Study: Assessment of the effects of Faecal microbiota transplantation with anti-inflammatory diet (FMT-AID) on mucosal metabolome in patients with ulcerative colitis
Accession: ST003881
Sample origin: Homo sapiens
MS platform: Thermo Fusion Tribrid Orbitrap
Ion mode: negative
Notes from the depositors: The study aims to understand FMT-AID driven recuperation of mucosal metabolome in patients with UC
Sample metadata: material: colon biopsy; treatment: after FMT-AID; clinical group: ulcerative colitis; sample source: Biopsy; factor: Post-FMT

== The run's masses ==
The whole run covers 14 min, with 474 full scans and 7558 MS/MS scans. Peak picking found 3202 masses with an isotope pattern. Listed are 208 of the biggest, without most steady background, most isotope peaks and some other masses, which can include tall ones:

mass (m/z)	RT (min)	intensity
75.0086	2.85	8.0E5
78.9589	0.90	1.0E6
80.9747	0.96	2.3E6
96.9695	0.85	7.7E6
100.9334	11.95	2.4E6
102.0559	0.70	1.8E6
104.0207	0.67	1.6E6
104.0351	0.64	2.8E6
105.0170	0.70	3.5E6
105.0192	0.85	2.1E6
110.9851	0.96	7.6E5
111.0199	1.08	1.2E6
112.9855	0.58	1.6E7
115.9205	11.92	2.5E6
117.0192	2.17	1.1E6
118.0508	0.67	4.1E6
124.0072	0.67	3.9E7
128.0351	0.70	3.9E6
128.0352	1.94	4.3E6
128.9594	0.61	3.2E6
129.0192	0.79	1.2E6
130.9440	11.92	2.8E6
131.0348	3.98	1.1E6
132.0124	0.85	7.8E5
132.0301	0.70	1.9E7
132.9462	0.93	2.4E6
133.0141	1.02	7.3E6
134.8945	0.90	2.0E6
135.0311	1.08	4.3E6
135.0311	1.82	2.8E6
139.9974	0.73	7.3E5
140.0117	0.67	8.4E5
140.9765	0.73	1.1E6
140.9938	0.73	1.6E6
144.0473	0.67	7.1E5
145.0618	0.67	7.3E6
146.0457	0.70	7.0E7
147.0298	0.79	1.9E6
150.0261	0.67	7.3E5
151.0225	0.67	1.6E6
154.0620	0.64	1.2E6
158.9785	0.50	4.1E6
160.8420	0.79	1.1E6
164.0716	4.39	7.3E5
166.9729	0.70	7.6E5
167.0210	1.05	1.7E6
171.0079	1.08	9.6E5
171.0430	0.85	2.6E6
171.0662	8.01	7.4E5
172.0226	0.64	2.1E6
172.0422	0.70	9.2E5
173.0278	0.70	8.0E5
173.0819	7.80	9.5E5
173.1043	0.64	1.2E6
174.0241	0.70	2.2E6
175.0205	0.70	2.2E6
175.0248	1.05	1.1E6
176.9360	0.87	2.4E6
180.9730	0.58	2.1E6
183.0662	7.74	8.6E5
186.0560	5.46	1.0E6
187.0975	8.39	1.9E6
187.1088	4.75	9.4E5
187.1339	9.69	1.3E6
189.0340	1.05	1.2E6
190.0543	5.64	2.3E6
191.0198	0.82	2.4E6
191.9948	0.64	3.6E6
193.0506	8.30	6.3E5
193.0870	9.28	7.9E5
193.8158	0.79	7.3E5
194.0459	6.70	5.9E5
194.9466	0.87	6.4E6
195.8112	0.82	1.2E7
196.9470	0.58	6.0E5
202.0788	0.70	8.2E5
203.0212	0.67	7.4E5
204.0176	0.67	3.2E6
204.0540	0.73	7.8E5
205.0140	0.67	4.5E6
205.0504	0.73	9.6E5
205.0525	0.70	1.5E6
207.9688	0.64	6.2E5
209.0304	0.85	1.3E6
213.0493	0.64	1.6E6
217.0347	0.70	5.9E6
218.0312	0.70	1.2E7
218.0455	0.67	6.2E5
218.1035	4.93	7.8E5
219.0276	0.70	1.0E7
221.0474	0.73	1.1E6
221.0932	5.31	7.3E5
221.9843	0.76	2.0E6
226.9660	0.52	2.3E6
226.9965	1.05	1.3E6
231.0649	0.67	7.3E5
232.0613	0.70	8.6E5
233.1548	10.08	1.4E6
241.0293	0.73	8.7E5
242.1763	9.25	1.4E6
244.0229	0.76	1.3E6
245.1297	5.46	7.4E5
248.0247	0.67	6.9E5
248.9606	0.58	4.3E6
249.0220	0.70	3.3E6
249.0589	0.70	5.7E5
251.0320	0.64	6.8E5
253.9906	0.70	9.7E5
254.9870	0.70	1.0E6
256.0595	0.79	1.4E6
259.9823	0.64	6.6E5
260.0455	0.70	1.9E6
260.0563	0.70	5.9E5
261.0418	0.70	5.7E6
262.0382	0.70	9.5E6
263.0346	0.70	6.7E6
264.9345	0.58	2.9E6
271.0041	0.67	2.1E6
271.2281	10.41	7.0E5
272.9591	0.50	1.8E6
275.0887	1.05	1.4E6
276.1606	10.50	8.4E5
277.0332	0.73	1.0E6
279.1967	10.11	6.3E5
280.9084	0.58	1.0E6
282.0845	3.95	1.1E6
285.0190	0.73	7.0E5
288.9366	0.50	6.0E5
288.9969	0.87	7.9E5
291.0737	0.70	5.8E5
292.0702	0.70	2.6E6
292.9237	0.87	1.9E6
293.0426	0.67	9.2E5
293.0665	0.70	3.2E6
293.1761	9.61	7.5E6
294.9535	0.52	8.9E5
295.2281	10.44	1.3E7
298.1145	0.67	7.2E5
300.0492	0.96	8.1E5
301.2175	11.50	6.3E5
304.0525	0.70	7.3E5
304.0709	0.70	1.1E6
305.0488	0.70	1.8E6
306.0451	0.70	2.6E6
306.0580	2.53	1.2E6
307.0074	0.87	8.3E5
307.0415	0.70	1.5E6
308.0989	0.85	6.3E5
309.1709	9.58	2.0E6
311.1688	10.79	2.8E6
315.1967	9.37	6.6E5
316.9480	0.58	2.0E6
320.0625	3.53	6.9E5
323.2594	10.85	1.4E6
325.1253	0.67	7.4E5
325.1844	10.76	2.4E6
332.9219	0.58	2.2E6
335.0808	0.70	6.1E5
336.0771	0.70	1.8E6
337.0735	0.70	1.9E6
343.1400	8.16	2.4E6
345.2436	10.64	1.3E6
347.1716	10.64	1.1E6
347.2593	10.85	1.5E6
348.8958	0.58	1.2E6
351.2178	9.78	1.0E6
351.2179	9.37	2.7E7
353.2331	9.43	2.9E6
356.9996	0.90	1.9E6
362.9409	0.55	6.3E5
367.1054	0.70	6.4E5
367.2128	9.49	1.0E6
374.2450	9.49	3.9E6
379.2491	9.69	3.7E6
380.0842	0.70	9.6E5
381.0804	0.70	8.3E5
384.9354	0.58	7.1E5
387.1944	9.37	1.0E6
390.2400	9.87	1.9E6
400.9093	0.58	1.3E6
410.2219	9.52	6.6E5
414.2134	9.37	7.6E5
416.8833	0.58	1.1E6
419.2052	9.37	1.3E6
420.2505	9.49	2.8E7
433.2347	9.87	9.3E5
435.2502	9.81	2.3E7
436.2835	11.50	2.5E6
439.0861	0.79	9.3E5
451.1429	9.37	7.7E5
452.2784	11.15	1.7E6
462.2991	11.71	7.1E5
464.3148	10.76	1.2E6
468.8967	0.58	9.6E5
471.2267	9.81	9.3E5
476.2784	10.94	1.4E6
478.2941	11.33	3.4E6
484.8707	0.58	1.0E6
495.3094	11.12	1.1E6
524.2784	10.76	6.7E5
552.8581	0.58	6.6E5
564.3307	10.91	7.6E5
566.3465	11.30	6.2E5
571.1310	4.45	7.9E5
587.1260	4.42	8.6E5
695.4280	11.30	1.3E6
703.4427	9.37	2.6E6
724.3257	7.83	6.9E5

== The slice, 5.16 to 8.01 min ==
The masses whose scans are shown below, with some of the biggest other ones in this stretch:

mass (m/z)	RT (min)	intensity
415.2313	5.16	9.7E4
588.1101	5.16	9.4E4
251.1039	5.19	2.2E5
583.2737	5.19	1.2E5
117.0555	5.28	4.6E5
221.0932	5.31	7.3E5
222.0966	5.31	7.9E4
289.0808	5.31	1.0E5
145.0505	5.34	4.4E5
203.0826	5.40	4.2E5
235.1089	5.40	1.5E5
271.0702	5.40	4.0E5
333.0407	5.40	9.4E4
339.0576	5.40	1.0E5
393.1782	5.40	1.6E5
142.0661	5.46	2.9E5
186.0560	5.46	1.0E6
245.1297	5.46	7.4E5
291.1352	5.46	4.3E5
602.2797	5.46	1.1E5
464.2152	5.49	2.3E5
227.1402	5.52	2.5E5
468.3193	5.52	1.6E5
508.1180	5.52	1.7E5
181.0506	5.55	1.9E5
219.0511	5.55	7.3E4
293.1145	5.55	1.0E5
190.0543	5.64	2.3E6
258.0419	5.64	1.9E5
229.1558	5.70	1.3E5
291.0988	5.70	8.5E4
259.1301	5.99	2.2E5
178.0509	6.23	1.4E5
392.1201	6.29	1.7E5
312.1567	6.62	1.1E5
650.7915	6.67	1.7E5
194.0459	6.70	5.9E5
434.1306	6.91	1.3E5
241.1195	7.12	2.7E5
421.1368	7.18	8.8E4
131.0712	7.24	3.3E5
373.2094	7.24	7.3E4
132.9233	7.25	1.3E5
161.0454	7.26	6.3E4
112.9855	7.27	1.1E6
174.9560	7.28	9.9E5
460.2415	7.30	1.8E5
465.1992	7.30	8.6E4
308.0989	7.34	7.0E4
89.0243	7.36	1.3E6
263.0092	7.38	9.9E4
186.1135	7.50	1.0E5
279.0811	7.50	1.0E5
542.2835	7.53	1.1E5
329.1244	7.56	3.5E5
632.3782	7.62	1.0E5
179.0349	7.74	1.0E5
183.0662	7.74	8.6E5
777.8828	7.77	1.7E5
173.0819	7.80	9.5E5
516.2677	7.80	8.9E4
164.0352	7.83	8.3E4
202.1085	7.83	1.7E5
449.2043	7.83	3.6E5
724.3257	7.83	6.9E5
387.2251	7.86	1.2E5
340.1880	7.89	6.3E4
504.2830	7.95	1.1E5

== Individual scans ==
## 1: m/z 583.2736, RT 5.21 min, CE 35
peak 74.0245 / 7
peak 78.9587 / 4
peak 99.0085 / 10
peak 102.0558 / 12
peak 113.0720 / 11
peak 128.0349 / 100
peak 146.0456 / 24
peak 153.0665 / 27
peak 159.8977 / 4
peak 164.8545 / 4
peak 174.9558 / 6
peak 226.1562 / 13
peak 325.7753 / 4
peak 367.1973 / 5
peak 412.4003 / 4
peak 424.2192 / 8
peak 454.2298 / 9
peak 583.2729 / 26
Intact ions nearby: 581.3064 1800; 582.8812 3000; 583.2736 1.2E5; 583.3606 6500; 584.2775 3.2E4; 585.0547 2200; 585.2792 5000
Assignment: C25H39N6O10-; most likely C25H40N6O10 as [M-H]-. No structure assigned. (p = 0.98).
Annotated peaks:
  583.2729 C25H39N6O10- precursor
  454.2298 C20H32N5O7-
  424.2192 C19H30N5O6-
  226.1562 C11H20N3O2-
  153.0665 C7H9N2O2-
  146.0456 C5H8NO4-
  128.0349 C5H6NO3-
  113.0720 C5H9N2O-
  102.0558 C4H8NO2-
  99.0085 C4H3O3-
  74.0245 C2H4NO2-

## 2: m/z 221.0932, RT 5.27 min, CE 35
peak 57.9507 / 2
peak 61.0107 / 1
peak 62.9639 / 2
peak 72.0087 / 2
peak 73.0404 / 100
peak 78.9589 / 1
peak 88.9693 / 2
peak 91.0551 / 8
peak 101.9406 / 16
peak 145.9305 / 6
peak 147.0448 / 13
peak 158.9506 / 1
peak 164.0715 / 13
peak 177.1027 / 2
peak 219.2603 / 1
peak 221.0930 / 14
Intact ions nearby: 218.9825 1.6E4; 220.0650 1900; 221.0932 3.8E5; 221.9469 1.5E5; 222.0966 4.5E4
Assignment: Composition C11H13N2O3-; not identified further. (p = 1.00).
Annotated peaks:
  221.0930 C11H13N2O3- precursor
  164.0715 C9H10NO2- loss of C2H3NO
  147.0448 C9H7O2- loss of C2H6N2O
  91.0551 C7H7-
  73.0404 C2H5N2O-

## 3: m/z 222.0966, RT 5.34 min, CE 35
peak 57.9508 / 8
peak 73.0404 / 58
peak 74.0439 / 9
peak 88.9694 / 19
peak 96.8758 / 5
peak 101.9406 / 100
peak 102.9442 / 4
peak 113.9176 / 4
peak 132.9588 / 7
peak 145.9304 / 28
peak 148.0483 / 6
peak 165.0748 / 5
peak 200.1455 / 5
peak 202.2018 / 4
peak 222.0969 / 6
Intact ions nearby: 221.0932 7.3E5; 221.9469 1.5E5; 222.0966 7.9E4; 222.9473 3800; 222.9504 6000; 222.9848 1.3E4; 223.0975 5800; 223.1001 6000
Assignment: Composition C11H13N2O3-; not identified further. The selected precursor is its M+1 isotope peak. The spectrum may be mixed.

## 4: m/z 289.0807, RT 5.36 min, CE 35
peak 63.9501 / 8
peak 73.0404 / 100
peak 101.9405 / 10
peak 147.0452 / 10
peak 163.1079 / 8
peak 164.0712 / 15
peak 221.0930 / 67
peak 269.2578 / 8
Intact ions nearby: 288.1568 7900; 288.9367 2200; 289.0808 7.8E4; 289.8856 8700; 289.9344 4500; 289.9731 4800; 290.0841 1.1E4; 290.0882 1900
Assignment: Likely Glycyl-phenylalanine, NCC(=O)NC(Cc1ccccc1)C(=O)O or a close isomer (C11H14N2O3, [M-H+HCOONa]-). (p = 0.88). Likely class: Carboxylic acids and derivatives. This ion alone may not settle the call.
Annotated peaks:
  221.0930 C11H13N2O3- loss of CHNaO2
  164.0712 C9H10NO2-
  147.0452 C9H7O2-
  73.0404 C2H5N2O-

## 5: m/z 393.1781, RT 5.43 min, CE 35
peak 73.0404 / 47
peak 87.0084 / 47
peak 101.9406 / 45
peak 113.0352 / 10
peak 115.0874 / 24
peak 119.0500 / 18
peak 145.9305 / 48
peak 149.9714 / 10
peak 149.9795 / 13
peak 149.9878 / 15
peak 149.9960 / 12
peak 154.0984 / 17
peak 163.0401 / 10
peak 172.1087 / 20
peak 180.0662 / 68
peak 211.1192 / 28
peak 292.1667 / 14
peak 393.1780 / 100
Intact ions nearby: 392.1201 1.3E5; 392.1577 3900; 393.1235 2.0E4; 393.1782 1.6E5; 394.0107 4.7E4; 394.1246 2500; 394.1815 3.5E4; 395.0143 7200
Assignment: Tentative composition C18H25N4O6-. (p = 0.63).
Annotated peaks:
  393.1780 C18H25N4O6- precursor
  292.1667 C15H22N3O3-
  180.0662 C9H10NO3-
  172.1087 C7H14N3O2-
  163.0401 C9H7O3-
  154.0984 C7H12N3O-
  119.0500 C8H7O-
  115.0874 C5H11N2O-
  113.0352 C4H5N2O2-
  87.0084 C3H3O3-
  73.0404 C2H5N2O-
Structure candidates for C18H26N4O6 [M-H]-, most likely first:
  Asn-Val-Tyr, CC(C)C(NC(=O)C(N)CC(N)=O)C(=O)NC(Cc1ccc(O)cc1)C(=O)O 0.11
  CC(C)C(NC(=O)CNC(=O)CN)C(=O)NC(Cc1ccc(O)cc1)C(=O)O (in silico) 0.04
  something else 0.85

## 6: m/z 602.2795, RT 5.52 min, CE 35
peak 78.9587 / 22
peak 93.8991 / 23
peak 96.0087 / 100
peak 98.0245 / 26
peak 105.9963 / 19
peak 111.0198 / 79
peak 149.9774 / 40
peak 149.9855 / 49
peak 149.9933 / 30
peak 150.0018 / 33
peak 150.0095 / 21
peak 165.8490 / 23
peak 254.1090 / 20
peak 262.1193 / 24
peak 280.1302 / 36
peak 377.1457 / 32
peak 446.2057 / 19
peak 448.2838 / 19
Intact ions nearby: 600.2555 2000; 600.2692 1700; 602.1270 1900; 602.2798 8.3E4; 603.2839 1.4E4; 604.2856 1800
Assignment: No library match. No formula scored well.

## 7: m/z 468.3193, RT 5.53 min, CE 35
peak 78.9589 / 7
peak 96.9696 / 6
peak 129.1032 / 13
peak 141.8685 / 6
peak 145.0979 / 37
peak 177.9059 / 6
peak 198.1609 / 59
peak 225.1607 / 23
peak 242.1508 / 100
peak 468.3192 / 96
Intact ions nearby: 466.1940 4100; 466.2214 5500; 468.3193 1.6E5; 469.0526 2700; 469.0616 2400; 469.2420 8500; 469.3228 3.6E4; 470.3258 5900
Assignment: Composition C23H42N5O5-; not identified further. (p = 1.00).
Annotated peaks:
  468.3192 C23H42N5O5- precursor
  242.1508 C11H20N3O3-
  225.1607 C12H21N2O2-
  198.1609 C10H20N3O-
  145.0979 C6H13N2O2-
  129.1032 C6H13N2O-

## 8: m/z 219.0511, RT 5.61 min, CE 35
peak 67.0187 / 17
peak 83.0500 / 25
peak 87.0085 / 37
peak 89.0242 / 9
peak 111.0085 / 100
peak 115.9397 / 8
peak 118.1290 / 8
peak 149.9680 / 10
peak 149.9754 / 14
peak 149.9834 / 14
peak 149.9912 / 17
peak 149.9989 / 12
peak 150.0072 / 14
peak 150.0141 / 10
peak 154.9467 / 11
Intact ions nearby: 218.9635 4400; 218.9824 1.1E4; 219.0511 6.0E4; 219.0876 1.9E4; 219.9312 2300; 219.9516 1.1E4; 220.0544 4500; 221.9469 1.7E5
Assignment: C8H11O7-; most likely C8H12O7 as [M-H]-. No structure assigned. (p = 0.93).
Annotated peaks:
  111.0085 C5H3O3-
  89.0242 C3H5O3-
  87.0085 C3H3O3-
  83.0500 C5H7O-
  67.0187 C4H3O-
Structure candidates for C8H12O7 [M-H]-, most likely first:
  Citronensauredimethylester, COC(=O)CC(O)(CC(=O)OC)C(=O)O 0.16
  2-(2-ethoxy-2-oxoethyl)-2-hydroxybutanedioic acid, CCOC(=O)CC(O)(CC(=O)O)C(=O)O 0.12
  something else 0.72

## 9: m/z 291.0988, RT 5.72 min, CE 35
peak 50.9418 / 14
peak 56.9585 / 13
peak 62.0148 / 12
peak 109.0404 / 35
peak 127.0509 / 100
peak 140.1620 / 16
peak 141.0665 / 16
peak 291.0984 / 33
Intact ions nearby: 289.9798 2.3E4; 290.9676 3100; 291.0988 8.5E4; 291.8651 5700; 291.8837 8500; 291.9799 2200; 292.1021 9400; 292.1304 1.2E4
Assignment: Tentative composition C14H15N2O5-. (p = 0.66).
Annotated peaks:
  291.0984 C14H15N2O5- precursor
  141.0665 C6H9N2O2-
  127.0509 C5H7N2O2-
  109.0404 C5H5N2O-

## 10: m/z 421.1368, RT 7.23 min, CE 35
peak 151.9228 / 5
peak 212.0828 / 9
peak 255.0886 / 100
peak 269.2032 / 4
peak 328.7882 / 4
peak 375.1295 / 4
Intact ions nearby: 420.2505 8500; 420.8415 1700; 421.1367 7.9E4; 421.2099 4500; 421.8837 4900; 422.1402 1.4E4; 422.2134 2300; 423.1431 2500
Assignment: Composition C18H21N4O8-; not identified further. (p = 1.00). Likely class: Pteridines and derivatives.
Annotated peaks:
  375.1295 C17H19N4O6- loss of CH2O2
  255.0886 C13H11N4O2-
  212.0828 C12H10N3O-

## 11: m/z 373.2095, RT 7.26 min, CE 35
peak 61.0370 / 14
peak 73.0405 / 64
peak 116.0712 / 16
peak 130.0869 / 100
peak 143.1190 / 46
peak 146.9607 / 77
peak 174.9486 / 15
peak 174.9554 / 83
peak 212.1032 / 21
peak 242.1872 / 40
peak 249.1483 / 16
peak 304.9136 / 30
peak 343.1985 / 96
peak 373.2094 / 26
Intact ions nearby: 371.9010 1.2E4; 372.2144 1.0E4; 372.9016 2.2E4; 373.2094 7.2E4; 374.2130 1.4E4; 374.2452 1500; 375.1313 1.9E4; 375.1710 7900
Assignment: C16H29N4O6-; most likely C16H30N4O6 as [M-H]-. No structure assigned. (p = 0.98).
Annotated peaks:
  373.2094 C16H29N4O6- precursor
  343.1985 C15H27N4O5- loss of CH2O
  242.1872 C12H24N3O2-
  212.1032 C9H14N3O3-
  143.1190 C7H15N2O-
  130.0869 C6H12NO2-
  116.0712 C5H10NO2-
  73.0405 C2H5N2O-

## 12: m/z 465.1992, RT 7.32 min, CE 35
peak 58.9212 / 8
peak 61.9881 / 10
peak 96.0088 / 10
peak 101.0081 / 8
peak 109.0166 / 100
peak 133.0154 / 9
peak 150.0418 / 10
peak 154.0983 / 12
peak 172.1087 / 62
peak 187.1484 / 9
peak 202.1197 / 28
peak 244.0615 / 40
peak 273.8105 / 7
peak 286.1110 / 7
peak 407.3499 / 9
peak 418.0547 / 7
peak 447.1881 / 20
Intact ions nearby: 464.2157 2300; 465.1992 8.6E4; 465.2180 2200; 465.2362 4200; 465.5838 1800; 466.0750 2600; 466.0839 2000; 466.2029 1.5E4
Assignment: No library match. Formula candidates: C21H29N4O8-, score 0.75. The first would be C21H30N4O8 as [M-H]-. Under C21H29N4O8-: fragment formulas: 447.1881 C21H27N4O7-, 244.0615 C13H10NO4-, 202.1197 C8H16N3O3-, 187.1484 C14H19-, 172.1087 C7H14N3O2-, 154.0983 C7H12N3O-, 96.0088 C4H2NO2-. Neutral losses: H2O to 447.1881.

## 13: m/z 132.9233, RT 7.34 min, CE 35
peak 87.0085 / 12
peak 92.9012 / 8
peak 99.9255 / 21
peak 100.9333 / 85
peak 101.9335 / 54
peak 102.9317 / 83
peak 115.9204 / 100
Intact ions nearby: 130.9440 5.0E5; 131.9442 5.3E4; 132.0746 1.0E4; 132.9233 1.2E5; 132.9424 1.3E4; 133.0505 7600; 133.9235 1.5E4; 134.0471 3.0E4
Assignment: Reads as inorganic or metal-containing ion. (p = 0.80)

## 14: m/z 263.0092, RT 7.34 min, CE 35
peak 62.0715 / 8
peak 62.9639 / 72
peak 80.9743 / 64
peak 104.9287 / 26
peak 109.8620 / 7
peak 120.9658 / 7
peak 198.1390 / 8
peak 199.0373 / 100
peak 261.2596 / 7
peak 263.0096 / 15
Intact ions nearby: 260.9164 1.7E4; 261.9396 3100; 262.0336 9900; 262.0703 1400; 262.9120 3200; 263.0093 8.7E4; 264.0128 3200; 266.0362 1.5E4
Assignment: Tentative composition C5H13O8P2-. (p = 0.89).
Annotated peaks:
  263.0096 C5H13O8P2- precursor
  80.9743 H2O3P-

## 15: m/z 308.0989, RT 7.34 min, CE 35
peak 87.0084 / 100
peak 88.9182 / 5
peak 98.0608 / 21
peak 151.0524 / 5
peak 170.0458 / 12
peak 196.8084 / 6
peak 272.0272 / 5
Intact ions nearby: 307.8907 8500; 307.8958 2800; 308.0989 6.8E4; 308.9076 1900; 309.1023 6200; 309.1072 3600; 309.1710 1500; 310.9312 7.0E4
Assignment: [M-H]- of C11H19NO9; best candidate, uncertain: N-acetylneuraminate, CC(=O)NC1C(O)CC(O)(C(=O)O)OC1C(O)C(O)CO. (p = 0.52). Likely class: Organooxygen compounds.
Annotated peaks:
  170.0458 C7H8NO4-
  98.0608 C5H8NO-
  87.0084 C3H3O3-
Structure candidates for C11H19NO9 [M-H]-, most likely first:
  N-acetylneuraminate, CC(=O)NC1C(O)CC(O)(C(=O)O)OC1C(O)C(O)CO 0.52
  Aceneuramic acid, CC(=O)NC(C(O)CC(=O)C(=O)O)C(O)C(O)C(O)CO 0.08
  something else 0.40

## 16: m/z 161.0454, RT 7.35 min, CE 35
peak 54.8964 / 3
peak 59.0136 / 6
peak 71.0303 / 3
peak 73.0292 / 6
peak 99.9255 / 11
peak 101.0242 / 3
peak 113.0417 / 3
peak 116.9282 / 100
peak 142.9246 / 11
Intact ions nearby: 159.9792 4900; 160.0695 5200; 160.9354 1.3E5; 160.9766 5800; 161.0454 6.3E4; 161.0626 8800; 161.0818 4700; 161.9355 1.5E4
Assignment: Reads as inorganic or metal-containing ion. (p = 0.80) The spectrum may be mixed.

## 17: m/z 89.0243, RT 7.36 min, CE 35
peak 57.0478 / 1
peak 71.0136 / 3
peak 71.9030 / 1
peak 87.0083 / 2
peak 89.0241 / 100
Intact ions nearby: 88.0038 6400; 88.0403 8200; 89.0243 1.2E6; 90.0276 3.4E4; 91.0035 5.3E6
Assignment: Tentative composition C3H5O3-.

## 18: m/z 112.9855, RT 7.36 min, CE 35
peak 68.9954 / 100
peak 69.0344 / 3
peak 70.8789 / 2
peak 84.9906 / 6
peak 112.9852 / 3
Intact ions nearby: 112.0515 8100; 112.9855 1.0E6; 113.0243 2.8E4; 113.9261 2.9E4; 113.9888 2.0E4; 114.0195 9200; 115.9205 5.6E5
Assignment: [M-H]- of C2HF3O2, probably Trifluoroacetic acid, O=C(O)C(F)(F)F. (p = 0.81).
Annotated peaks:
  112.9852 C2F3O2- precursor
  84.9906 CF3O- loss of CO
  68.9954 CF3- loss of CO2
Structure candidates for C2HF3O2 [M-H]-, most likely first:
  Trifluoroacetic acid, O=C(O)C(F)(F)F 0.81
  something else 0.19

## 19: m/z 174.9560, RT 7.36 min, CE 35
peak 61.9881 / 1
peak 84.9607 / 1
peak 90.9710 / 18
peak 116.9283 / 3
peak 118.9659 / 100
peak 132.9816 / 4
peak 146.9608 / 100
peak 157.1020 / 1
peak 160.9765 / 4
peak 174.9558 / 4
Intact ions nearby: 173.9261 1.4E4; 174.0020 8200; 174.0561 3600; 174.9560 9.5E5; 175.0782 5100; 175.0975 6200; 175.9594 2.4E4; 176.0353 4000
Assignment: Probably not a sample metabolite as such: calcium adduct ion, CaC3H3O6-. (p = 0.89)

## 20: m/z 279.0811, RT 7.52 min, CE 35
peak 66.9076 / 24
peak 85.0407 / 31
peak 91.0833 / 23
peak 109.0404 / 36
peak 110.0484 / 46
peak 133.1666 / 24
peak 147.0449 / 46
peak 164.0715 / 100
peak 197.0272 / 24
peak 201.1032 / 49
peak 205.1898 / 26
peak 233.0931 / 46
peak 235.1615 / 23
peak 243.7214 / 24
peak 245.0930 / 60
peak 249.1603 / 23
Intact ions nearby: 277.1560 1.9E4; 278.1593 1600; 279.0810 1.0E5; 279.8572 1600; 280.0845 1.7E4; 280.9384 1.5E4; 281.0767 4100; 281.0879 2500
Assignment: Best formula C13H16N2O3S as [M-H]-; not identified further.
Annotated peaks:
  245.0930 C13H13N2O3- loss of H2S
  233.0931 C12H13N2O3- loss of CH2S
  201.1032 C12H13N2O- loss of CH2O2S
  197.0272 C9H9O3S- loss of C4H6N2
  164.0715 C9H10NO2-
  147.0449 C9H7O2-
  110.0484 C5H6N2O-•
  109.0404 C5H5N2O-
  85.0407 C3H5N2O-

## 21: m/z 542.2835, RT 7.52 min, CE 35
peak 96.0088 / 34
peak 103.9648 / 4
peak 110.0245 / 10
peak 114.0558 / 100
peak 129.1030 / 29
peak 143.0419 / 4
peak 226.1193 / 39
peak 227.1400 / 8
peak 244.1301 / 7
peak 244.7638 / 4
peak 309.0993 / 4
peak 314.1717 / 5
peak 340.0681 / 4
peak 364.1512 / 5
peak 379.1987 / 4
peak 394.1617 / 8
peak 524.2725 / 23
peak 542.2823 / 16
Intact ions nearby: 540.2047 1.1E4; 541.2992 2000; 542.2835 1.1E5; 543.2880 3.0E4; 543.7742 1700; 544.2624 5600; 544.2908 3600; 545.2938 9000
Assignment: C24H40N5O9-; most likely C24H41N5O9 as [M-H]-. No structure assigned. (p = 0.99). Likely class: Polypeptides.
Annotated peaks:
  542.2823 C24H40N5O9- precursor
  524.2725 C24H38N5O8- loss of H2O
  394.1617 C18H24N3O7-
  364.1512 C17H22N3O6-
  314.1717 C14H24N3O5-
  244.1301 C10H18N3O4-
  227.1400 C11H19N2O3-
  226.1193 C10H16N3O3-
  129.1030 C6H13N2O-
  114.0558 C5H8NO2-
  110.0245 C5H4NO2-
  96.0088 C4H2NO2-

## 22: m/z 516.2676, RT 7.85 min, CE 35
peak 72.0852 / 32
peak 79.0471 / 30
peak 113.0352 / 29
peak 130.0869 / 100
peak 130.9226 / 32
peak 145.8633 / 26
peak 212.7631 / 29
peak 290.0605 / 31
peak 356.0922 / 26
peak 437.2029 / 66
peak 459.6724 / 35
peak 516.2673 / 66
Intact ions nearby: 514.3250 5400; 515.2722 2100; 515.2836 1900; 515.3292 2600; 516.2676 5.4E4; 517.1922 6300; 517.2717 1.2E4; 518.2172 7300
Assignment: Composition C22H38N5O9-; not identified further. A better scan would help confirm this.

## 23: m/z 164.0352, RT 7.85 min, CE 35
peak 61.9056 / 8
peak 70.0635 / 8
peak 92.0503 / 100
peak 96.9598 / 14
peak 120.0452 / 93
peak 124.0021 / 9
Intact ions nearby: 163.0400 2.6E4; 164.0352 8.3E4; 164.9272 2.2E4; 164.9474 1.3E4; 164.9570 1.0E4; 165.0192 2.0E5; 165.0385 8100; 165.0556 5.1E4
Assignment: C8H6NO3-; most likely C8H7NO3 as [M-H]-. No structure assigned. (p = 0.92).
Annotated peaks:
  120.0452 C7H6NO- loss of CO2
  92.0503 C6H6N- loss of C2O3

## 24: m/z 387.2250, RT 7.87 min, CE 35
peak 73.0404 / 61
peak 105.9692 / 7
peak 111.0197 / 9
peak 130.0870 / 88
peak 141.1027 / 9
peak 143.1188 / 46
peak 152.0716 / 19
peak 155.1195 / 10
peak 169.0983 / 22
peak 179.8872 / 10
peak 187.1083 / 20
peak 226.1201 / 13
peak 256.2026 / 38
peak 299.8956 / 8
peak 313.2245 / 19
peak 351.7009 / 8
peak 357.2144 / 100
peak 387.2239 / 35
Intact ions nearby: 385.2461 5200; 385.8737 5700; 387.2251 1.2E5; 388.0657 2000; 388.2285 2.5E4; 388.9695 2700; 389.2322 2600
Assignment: C17H31N4O6-; most likely C17H32N4O6 as [M-H]-. No structure assigned. (p = 0.98).
Annotated peaks:
  387.2239 C17H31N4O6- precursor
  357.2144 C16H29N4O5- loss of CH2O
  313.2245 C15H29N4O3- loss of C2H2O3
  256.2026 C13H26N3O2-
  226.1201 C10H16N3O3-
  187.1083 C8H15N2O3-
  169.0983 C8H13N2O2-
  155.1195 C8H15N2O-
  152.0716 C8H10NO2-
  143.1188 C7H15N2O-
  141.1027 C7H13N2O-
  130.0870 C6H12NO2-
  111.0197 C4H3N2O2-
  73.0404 C2H5N2O-

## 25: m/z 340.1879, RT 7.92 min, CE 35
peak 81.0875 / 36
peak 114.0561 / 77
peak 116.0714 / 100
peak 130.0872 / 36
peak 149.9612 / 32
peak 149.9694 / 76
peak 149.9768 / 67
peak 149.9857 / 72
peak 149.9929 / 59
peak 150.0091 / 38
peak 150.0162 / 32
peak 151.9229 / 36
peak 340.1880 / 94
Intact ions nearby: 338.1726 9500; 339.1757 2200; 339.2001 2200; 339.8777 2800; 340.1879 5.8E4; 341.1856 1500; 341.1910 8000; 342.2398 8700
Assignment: Composition C16H26N3O5-; not identified further. A better scan would help confirm this. Some main peaks are unassigned, so the spectrum may be mixed.

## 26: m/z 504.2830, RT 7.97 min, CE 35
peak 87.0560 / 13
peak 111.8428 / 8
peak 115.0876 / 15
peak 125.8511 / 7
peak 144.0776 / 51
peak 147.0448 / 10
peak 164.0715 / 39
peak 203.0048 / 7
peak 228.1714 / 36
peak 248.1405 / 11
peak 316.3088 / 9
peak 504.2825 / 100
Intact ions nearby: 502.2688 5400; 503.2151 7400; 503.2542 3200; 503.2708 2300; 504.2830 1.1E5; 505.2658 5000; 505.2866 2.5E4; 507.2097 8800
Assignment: C25H38N5O6-; most likely C25H39N5O6 as [M-H]-. No structure assigned. (p = 0.98). Likely class: Polypeptides.
Annotated peaks:
  504.2825 C25H38N5O6- precursor
  248.1405 C13H18N3O2-
  228.1714 C11H22N3O2-
  203.0048 C4H3N4O6-
  164.0715 C9H10NO2-
  147.0448 C9H7O2-
  144.0776 C5H10N3O2-
  115.0876 C5H11N2O-
  87.0560 C3H7N2O-

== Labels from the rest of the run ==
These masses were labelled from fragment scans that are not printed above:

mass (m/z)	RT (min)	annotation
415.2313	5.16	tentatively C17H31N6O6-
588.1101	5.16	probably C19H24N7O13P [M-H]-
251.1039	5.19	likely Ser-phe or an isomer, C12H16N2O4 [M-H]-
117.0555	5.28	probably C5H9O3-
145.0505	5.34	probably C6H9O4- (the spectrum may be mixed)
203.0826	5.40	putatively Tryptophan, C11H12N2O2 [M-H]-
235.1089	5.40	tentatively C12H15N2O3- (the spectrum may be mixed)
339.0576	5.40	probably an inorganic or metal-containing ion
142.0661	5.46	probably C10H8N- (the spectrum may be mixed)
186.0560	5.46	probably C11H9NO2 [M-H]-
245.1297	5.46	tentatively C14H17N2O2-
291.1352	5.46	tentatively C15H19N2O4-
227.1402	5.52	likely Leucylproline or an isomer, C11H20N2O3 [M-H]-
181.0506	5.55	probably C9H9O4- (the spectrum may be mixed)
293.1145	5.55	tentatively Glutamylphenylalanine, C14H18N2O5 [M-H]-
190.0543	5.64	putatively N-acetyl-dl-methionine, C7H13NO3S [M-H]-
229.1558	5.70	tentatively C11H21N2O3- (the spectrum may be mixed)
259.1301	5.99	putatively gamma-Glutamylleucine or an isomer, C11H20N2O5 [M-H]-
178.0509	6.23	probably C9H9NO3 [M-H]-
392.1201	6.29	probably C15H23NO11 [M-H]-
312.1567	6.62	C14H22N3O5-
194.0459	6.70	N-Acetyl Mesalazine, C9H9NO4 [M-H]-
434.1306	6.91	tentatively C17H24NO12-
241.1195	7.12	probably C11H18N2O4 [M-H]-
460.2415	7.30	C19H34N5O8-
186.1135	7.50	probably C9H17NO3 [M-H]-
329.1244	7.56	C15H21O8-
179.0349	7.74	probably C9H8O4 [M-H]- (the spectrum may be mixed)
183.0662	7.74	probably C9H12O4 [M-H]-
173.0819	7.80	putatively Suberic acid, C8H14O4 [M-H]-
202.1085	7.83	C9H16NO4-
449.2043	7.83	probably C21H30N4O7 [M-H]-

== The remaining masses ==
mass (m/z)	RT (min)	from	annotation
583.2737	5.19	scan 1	probably C25H40N6O10 [M-H]-
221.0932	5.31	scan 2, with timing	probably [M-H]- of the molecule that gives 289.0808 (likely Glycyl-phenylalanine or an isomer)
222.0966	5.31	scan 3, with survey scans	probably an isotope peak of 221.0932
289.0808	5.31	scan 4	likely Glycyl-phenylalanine or an isomer, C11H14N2O3 [M-H+HCOONa]-
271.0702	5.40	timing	probably [M-H+HCOONa]- of the molecule that gives 203.0826 (putatively Tryptophan)
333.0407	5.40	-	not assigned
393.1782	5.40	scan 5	tentatively C18H25N4O6-
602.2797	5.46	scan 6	not assigned
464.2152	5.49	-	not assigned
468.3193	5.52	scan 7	C23H42N5O5-
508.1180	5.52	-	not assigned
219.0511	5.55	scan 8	probably C8H12O7 [M-H]-
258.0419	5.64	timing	probably [M-H+HCOONa]- of the molecule that gives 190.0543 (putatively N-acetyl-dl-methionine)
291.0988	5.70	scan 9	tentatively C14H15N2O5-
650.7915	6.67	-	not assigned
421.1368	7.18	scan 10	C18H21N4O8-
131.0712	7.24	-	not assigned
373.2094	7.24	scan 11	probably C16H30N4O6 [M-H]-
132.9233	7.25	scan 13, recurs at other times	probably an inorganic or metal-containing ion (perhaps background, or a peak's tail)
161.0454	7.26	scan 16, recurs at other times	probably an inorganic or metal-containing ion (perhaps background, or a peak's tail)
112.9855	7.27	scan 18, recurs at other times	likely Trifluoroacetic acid, C2HF3O2 [M-H]-, usually a lab contaminant (perhaps background, or a peak's tail)
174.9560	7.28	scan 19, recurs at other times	probably a calcium adduct ion (perhaps background, or a peak's tail)
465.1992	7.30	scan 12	not assigned
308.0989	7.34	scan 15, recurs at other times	tentatively N-acetylneuraminate, C11H19NO9 [M-H]- (perhaps background, or a peak's tail)
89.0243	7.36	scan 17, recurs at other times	tentatively C3H5O3- (perhaps background, or a peak's tail)
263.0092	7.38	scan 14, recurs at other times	tentatively C5H13O8P2- (perhaps background, or a peak's tail)
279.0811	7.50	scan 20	probably C13H16N2O3S [M-H]-
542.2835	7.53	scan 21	probably C24H41N5O9 [M-H]-
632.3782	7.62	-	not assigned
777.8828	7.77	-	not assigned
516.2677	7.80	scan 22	probably C22H38N5O9-
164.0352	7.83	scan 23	probably C8H7NO3 [M-H]-
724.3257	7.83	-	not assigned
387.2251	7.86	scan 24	probably C17H32N4O6 [M-H]-
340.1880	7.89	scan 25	probably C16H26N3O5- (the spectrum may be mixed)
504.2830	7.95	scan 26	probably C25H39N5O6 [M-H]-

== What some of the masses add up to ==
- At 5.31 min, 2 masses probably come from one molecule, likely Glycyl-phenylalanine or an isomer (C11H14N2O3): 289.0808 [M-H+HCOONa]- and 221.0932 [M-H]-.
- At 5.40 min, 2 masses probably come from one molecule, putatively Tryptophan (C11H12N2O2): 203.0826 [M-H]- and 271.0702 [M-H+HCOONa]-.
- At 5.64 min, 2 masses probably come from one molecule, putatively N-acetyl-dl-methionine (C7H13NO3S): 190.0543 [M-H]- and 258.0419 [M-H+HCOONa]-.